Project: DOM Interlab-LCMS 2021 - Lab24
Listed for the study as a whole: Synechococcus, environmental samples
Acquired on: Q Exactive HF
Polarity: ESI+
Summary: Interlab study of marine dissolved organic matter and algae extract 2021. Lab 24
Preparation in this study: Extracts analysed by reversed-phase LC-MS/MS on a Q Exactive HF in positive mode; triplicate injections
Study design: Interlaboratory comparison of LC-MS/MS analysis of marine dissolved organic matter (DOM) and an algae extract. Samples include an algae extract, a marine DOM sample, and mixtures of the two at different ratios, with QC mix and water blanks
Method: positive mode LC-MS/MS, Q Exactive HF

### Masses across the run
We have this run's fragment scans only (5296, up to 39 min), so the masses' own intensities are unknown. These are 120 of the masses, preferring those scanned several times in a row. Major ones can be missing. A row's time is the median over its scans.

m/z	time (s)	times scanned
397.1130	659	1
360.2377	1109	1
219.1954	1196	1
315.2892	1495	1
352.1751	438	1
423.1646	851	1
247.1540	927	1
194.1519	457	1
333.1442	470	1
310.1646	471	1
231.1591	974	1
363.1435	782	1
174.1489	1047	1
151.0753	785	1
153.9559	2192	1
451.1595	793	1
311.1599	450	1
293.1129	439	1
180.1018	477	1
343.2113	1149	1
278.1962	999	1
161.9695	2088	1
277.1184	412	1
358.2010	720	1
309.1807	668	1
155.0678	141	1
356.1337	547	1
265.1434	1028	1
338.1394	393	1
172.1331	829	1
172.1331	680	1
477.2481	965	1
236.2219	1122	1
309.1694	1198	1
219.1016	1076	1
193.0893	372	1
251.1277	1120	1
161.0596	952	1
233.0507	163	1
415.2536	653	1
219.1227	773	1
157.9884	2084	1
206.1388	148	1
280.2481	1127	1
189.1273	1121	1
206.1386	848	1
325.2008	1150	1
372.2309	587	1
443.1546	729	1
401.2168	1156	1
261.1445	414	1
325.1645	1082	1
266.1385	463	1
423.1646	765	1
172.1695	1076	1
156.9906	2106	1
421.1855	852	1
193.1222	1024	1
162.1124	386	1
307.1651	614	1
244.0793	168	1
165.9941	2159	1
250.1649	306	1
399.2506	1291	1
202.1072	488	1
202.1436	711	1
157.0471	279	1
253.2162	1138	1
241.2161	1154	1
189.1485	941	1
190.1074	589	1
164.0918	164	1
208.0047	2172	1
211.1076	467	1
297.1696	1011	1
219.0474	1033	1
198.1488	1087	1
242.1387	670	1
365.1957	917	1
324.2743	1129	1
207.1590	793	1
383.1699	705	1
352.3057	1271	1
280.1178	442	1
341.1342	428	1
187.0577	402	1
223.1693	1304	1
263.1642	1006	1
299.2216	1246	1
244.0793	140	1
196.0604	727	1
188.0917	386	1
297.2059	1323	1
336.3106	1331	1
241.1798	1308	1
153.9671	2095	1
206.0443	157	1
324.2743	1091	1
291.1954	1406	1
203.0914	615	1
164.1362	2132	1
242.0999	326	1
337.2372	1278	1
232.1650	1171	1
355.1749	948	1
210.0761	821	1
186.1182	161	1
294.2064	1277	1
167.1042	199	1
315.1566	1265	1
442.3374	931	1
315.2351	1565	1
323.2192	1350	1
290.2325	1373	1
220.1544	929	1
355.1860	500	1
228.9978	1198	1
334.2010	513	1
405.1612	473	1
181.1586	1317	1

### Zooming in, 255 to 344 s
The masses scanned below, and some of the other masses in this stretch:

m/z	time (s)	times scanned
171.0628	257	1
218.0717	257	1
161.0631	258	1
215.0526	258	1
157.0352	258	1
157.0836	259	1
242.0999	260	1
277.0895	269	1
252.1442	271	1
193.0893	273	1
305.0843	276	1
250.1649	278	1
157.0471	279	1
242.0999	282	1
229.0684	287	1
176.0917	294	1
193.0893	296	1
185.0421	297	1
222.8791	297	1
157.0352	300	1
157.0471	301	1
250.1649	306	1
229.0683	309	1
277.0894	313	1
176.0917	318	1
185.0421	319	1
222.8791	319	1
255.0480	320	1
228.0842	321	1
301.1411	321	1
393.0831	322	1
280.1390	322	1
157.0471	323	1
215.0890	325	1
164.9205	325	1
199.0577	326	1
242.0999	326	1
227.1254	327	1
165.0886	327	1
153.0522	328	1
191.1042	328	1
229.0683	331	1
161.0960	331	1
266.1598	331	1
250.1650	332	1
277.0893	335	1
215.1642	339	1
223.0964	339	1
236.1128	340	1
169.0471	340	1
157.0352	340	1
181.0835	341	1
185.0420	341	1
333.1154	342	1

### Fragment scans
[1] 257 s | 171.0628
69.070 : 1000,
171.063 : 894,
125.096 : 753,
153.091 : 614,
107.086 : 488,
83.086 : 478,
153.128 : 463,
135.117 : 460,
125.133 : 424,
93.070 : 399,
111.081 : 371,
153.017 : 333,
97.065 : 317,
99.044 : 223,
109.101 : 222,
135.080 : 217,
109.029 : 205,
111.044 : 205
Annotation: Ion C6H12NaO4+, likely [M+Na]+ of C6H12O4; structure open.

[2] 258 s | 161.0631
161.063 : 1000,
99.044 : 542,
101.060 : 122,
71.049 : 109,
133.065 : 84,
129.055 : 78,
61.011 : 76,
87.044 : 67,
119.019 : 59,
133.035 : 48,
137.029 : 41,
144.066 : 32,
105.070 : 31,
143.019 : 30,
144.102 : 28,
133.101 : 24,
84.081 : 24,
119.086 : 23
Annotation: Tentative composition C7H13O2S+. The call may need more than this one scan. Estimated probability 0.70.
Assigned peaks: 61.011 = C2H5S+; 71.049 = C4H7O+ (C3H6OS lost); 87.044 = C4H7O2+ (C3H6S lost); 99.044 = C5H7O2+ (C2H6S lost); 101.060 = C5H9O2+ (C2H4S lost); 161.063 = precursor

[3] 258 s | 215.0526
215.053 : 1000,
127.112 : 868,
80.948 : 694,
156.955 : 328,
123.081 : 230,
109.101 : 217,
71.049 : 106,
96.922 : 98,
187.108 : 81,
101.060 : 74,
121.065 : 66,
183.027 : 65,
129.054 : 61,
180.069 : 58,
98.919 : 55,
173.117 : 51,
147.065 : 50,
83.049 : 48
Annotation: Tentative composition C7H12NaO6+.

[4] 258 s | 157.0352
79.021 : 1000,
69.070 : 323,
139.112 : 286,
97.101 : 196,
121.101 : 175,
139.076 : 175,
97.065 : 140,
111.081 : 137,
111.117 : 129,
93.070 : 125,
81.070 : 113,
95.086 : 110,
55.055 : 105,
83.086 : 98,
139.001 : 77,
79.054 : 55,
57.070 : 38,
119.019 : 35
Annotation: Tentative composition C4H13O2S2+. Much of the strong signal is not assigned to this ion.

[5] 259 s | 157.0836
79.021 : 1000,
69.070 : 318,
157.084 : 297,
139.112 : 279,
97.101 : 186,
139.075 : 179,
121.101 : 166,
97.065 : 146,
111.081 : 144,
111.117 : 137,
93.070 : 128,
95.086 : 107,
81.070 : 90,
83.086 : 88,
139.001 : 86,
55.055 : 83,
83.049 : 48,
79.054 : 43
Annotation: Ion C6H14NaO3+, likely [M+Na]+ of C6H14O3; structure open. Much of the strong signal is not assigned to this ion.

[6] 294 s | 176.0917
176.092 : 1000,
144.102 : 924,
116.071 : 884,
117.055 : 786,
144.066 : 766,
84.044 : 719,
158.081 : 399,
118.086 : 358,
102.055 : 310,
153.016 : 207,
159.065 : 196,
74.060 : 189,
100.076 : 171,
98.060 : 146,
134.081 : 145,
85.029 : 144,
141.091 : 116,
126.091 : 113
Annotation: Ion C7H14NO4+, likely [M+H]+ of C7H13NO4; structure open. Estimated probability 0.93. Class: Carboxylic acids and derivatives.
Assigned peaks: 74.060 = C3H8NO+; 84.044 = C4H6NO+ (C3H8O3 lost); 85.029 = C4H5O2+ (C3H9NO2 lost); 98.060 = C5H8NO+ (C2H6O3 lost); 100.076 = C5H10NO+ (C2H4O3 lost); 102.055 = C4H8NO2+ (C3H6O2 lost); 116.071 = C5H10NO2+ (C2H4O2 lost); 117.055 = C5H9O3+ (C2H5NO lost); 118.086 = C5H12NO2+ (C2H2O2 lost); 134.081 = C5H12NO3+ (C2H2O lost); 144.066 = C6H10NO3+ (CH4O lost); 158.081 = C7H12NO3+ (H2O lost); 159.065 = C7H11O4+ (NH3 lost); 176.092 = precursor

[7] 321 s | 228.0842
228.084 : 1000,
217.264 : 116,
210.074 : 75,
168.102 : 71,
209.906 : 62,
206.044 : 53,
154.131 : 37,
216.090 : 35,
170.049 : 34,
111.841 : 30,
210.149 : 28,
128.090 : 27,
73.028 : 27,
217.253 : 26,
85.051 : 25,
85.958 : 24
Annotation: Tentative composition C8H15NNaO5+. The call may need more than this one scan.

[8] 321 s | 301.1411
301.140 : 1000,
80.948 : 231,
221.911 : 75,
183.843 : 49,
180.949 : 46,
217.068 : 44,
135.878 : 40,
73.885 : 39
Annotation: Tentative composition C16H22NaO4+.

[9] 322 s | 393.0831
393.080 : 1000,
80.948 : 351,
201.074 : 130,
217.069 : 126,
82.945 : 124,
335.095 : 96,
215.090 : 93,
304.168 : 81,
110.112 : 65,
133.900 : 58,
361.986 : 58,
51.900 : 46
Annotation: Reads as metal adduct ion. Estimated probability 0.55.

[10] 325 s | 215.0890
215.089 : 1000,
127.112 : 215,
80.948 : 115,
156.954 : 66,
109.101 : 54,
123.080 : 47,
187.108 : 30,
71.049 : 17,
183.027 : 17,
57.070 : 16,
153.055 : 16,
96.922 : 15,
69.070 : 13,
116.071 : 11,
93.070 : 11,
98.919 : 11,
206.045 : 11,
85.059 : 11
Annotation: Tentative composition C8H16NaO5+. The call may need more than this one scan. Estimated probability 0.74.
Assigned peaks: 57.070 = C4H9+; 69.070 = C5H9+; 71.049 = C4H7O+; 93.070 = C7H9+; 123.080 = C8H11O+; 215.089 = precursor

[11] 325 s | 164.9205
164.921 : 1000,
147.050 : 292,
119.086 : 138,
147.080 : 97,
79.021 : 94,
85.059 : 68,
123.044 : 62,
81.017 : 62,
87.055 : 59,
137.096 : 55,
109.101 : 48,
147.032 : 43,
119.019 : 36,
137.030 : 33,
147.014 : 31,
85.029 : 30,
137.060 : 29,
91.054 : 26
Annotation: No formula scored well. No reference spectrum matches.

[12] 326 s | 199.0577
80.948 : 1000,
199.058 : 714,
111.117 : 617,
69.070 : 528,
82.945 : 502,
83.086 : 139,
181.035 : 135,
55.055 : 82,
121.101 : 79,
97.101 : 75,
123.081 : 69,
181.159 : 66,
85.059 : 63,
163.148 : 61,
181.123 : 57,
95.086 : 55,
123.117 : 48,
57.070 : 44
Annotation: Tentative composition C7H12NaO5+. Much of the strong signal is not assigned to this ion.

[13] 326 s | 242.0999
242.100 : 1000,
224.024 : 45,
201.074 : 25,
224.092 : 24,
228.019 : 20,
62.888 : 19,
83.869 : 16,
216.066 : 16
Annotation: The ion is C9H17NNaO5+. This ion alone may not settle the call.

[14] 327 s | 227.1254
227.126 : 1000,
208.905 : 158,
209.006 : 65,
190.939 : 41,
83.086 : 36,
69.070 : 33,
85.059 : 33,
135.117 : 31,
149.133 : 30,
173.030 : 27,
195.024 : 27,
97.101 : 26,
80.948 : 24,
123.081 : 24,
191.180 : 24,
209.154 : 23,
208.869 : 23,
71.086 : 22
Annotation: Tentative composition C10H20NaO4+.

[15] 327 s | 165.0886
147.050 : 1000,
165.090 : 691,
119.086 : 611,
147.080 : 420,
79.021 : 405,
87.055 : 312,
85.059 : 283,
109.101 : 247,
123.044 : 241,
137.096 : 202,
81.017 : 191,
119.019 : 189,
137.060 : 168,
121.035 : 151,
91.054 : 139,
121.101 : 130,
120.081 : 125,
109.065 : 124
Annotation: By mass alone: 120.081 C8H10N+, 109.101 C8H13+, 109.065 C7H9O+, 91.054 C7H7+. No formula scored well. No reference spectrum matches.

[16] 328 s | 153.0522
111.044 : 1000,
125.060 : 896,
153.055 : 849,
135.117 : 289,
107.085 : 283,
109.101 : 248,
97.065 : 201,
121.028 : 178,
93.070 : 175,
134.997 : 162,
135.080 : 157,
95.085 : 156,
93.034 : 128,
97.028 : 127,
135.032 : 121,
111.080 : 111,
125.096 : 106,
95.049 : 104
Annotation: By mass alone: 111.044 C6H7O2+, 97.065 C6H9O+, 97.028 C5H5O2+. No formula scored well. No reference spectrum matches.

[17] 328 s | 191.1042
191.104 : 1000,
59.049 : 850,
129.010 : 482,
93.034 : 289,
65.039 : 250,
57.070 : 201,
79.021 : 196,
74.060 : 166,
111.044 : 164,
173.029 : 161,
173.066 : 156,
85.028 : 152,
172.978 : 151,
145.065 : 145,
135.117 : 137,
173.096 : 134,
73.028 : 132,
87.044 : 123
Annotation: Tentative composition C10H16NaO2+. Estimated probability 0.89.
Assigned peaks: 57.070 = C4H9+; 59.049 = C3H7O+; 65.039 = C5H5+; 73.028 = C3H5O2+; 85.028 = C4H5O2+; 87.044 = C4H7O2+; 93.034 = C6H5O+; 111.044 = C6H7O2+ (C4H9Na lost); 191.104 = precursor

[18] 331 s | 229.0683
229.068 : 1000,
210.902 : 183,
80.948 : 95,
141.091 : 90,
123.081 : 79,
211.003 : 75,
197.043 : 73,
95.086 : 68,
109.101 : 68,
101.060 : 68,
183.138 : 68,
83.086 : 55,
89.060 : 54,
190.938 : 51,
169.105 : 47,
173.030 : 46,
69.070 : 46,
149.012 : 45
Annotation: The ion is C8H14NaO6+. This scan alone may not settle the call.

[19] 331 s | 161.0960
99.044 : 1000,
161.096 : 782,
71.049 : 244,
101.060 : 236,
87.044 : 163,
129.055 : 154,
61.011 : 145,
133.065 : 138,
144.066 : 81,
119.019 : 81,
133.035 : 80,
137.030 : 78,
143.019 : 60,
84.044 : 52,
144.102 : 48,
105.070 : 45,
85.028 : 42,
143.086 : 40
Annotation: Tentative composition C11H13O+. Possibly formed in the source.

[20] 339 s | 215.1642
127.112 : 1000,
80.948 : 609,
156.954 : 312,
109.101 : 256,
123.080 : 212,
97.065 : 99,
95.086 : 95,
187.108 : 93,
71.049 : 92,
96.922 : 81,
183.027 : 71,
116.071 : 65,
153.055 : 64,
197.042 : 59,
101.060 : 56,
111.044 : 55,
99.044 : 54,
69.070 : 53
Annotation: Tentative composition C12H23O3+. Estimated probability 0.59.
Assigned peaks: 69.070 = C5H9+; 71.049 = C4H7O+; 95.086 = C7H11+; 97.065 = C6H9O+; 99.044 = C5H7O2+; 101.060 = C5H9O2+; 109.101 = C8H13+; 111.044 = C6H7O2+; 127.112 = C8H15O+ (C4H8O2 lost)

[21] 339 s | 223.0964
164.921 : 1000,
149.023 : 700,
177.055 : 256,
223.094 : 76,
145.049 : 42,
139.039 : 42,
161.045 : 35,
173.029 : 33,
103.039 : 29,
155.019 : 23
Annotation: The ion is C12H15O4+. Much of the strong signal is not assigned to this ion.

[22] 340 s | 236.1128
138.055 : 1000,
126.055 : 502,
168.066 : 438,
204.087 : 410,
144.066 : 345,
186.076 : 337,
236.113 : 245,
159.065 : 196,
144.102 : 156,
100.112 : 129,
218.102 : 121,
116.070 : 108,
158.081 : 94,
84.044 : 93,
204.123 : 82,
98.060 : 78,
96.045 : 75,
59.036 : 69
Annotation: Ion C9H18NO6+, likely [M+H]+ of C9H17NO6; structure open. Estimated probability 0.96. Class: Organooxygen compounds.
Chance of each structure for C9H17NO6 [M+H]+: 0.13 COC1C(O)C(CO)OC(O)C1NC(C)=O; 0.10 Methyl 2-acetamido-2-deoxy-glucopyranoside, COC1OC(CO)C(O)C(O)C1NC(C)=O; 0.77 something else
Assigned peaks: 84.044 = C4H6NO+; 96.045 = C5H6NO+; 98.060 = C5H8NO+; 100.112 = C6H14N+; 116.070 = C5H10NO2+; 126.055 = C6H8NO2+; 138.055 = C7H8NO2+; 144.066 = C6H10NO3+ (C3H8O3 lost); 144.102 = C7H14NO2+ (C2H4O4 lost); 158.081 = C7H12NO3+ (C2H6O3 lost); 159.065 = C7H11O4+ (C2H7NO2 lost); 168.066 = C8H10NO3+; 186.076 = C8H12NO4+; 204.087 = C8H14NO5+ (CH4O lost); 218.102 = C9H16NO5+ (H2O lost); 236.113 = precursor

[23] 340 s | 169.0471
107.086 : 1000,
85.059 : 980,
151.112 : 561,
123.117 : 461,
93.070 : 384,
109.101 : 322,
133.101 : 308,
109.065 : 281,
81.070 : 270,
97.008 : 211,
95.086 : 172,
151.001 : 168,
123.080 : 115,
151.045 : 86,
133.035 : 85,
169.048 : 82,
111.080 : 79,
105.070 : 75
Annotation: Tentative composition C6H10NaO4+. Much of the strong signal is not assigned to this ion.

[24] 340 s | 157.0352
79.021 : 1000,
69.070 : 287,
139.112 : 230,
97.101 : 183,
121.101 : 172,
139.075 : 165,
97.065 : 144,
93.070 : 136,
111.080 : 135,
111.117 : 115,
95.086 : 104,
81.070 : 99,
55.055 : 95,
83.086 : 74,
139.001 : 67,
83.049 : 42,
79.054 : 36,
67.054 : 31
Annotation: Tentative composition C4H13O2S2+. Much of the strong signal is not assigned to this ion.

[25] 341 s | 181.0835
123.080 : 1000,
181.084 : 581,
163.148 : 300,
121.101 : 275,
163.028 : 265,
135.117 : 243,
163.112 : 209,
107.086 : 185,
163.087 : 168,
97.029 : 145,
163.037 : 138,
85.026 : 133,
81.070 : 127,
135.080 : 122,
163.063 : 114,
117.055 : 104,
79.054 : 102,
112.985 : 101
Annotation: Tentative composition C8H14NaO3+. This ion alone may not settle the call.

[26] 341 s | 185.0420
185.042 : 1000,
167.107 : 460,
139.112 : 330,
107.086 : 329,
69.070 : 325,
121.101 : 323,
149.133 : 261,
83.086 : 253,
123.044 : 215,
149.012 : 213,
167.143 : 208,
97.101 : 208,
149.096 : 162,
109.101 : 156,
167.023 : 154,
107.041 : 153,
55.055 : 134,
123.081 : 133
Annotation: The ion is C6H10NaO5+.

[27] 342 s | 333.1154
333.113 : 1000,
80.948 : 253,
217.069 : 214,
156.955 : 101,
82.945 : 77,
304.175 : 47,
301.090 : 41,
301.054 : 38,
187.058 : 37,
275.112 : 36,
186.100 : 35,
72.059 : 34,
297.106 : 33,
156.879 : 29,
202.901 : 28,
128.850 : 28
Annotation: Mass differences fit CH4O to 301.090, C6H10O4 to 187.058. No formula scored well. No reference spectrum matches.

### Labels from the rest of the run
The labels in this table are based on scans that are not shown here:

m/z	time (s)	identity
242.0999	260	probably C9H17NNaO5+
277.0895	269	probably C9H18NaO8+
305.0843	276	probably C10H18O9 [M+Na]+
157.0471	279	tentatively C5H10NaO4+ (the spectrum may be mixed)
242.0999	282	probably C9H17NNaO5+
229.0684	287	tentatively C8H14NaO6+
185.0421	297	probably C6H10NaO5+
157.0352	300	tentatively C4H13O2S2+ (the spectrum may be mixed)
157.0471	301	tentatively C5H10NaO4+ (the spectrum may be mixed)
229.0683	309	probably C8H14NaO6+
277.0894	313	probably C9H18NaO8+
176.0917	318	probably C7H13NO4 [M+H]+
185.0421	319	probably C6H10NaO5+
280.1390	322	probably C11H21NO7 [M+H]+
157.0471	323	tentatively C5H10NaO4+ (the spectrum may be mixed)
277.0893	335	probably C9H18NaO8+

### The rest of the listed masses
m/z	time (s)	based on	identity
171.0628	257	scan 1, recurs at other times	probably C6H12O4 [M+Na]+ (perhaps background, or a peak's tail)
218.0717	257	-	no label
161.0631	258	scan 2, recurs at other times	tentatively C7H13O2S+ (perhaps background, or a peak's tail)
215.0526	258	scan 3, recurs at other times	tentatively C7H12NaO6+ (perhaps background, or a peak's tail)
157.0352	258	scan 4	tentatively C4H13O2S2+ (the spectrum may be mixed)
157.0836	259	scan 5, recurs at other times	probably C6H14O3 [M+Na]+ (the spectrum may be mixed) (perhaps background, or a peak's tail)
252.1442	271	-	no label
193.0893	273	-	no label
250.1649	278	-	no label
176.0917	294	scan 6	probably C7H13NO4 [M+H]+
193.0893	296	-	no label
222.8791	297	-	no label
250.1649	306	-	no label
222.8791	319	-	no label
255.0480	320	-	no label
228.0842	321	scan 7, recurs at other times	tentatively C8H15NNaO5+ (perhaps background, or a peak's tail)
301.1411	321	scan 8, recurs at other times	tentatively C16H22NaO4+ (perhaps background, or a peak's tail)
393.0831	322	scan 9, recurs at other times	probably a metal adduct ion (perhaps background, or a peak's tail)
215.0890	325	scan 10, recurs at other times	tentatively C8H16NaO5+ (perhaps background, or a peak's tail)
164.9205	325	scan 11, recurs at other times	no label (perhaps background, or a peak's tail)
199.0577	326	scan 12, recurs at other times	tentatively C7H12NaO5+ (the spectrum may be mixed) (perhaps background, or a peak's tail)
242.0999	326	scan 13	probably C9H17NNaO5+
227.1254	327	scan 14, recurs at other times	tentatively C10H20NaO4+ (perhaps background, or a peak's tail)
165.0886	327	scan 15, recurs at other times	no label (perhaps background, or a peak's tail)
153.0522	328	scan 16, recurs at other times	no label (perhaps background, or a peak's tail)
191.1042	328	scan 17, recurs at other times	tentatively C10H16NaO2+ (perhaps background, or a peak's tail)
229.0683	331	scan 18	probably C8H14NaO6+
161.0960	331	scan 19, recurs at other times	tentatively C11H13O+ (perhaps background, or a peak's tail)
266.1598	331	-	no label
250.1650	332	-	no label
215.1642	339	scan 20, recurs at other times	tentatively C12H23O3+ (perhaps background, or a peak's tail)
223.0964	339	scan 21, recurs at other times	probably C12H15O4+ (the spectrum may be mixed) (perhaps background, or a peak's tail)
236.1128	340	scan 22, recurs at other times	probably C9H17NO6 [M+H]+ (perhaps background, or a peak's tail)
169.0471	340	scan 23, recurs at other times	tentatively C6H10NaO4+ (the spectrum may be mixed) (perhaps background, or a peak's tail)
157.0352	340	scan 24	tentatively C4H13O2S2+ (the spectrum may be mixed)
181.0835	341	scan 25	tentatively C8H14NaO3+
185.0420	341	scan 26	probably C6H10NaO5+
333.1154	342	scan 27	no label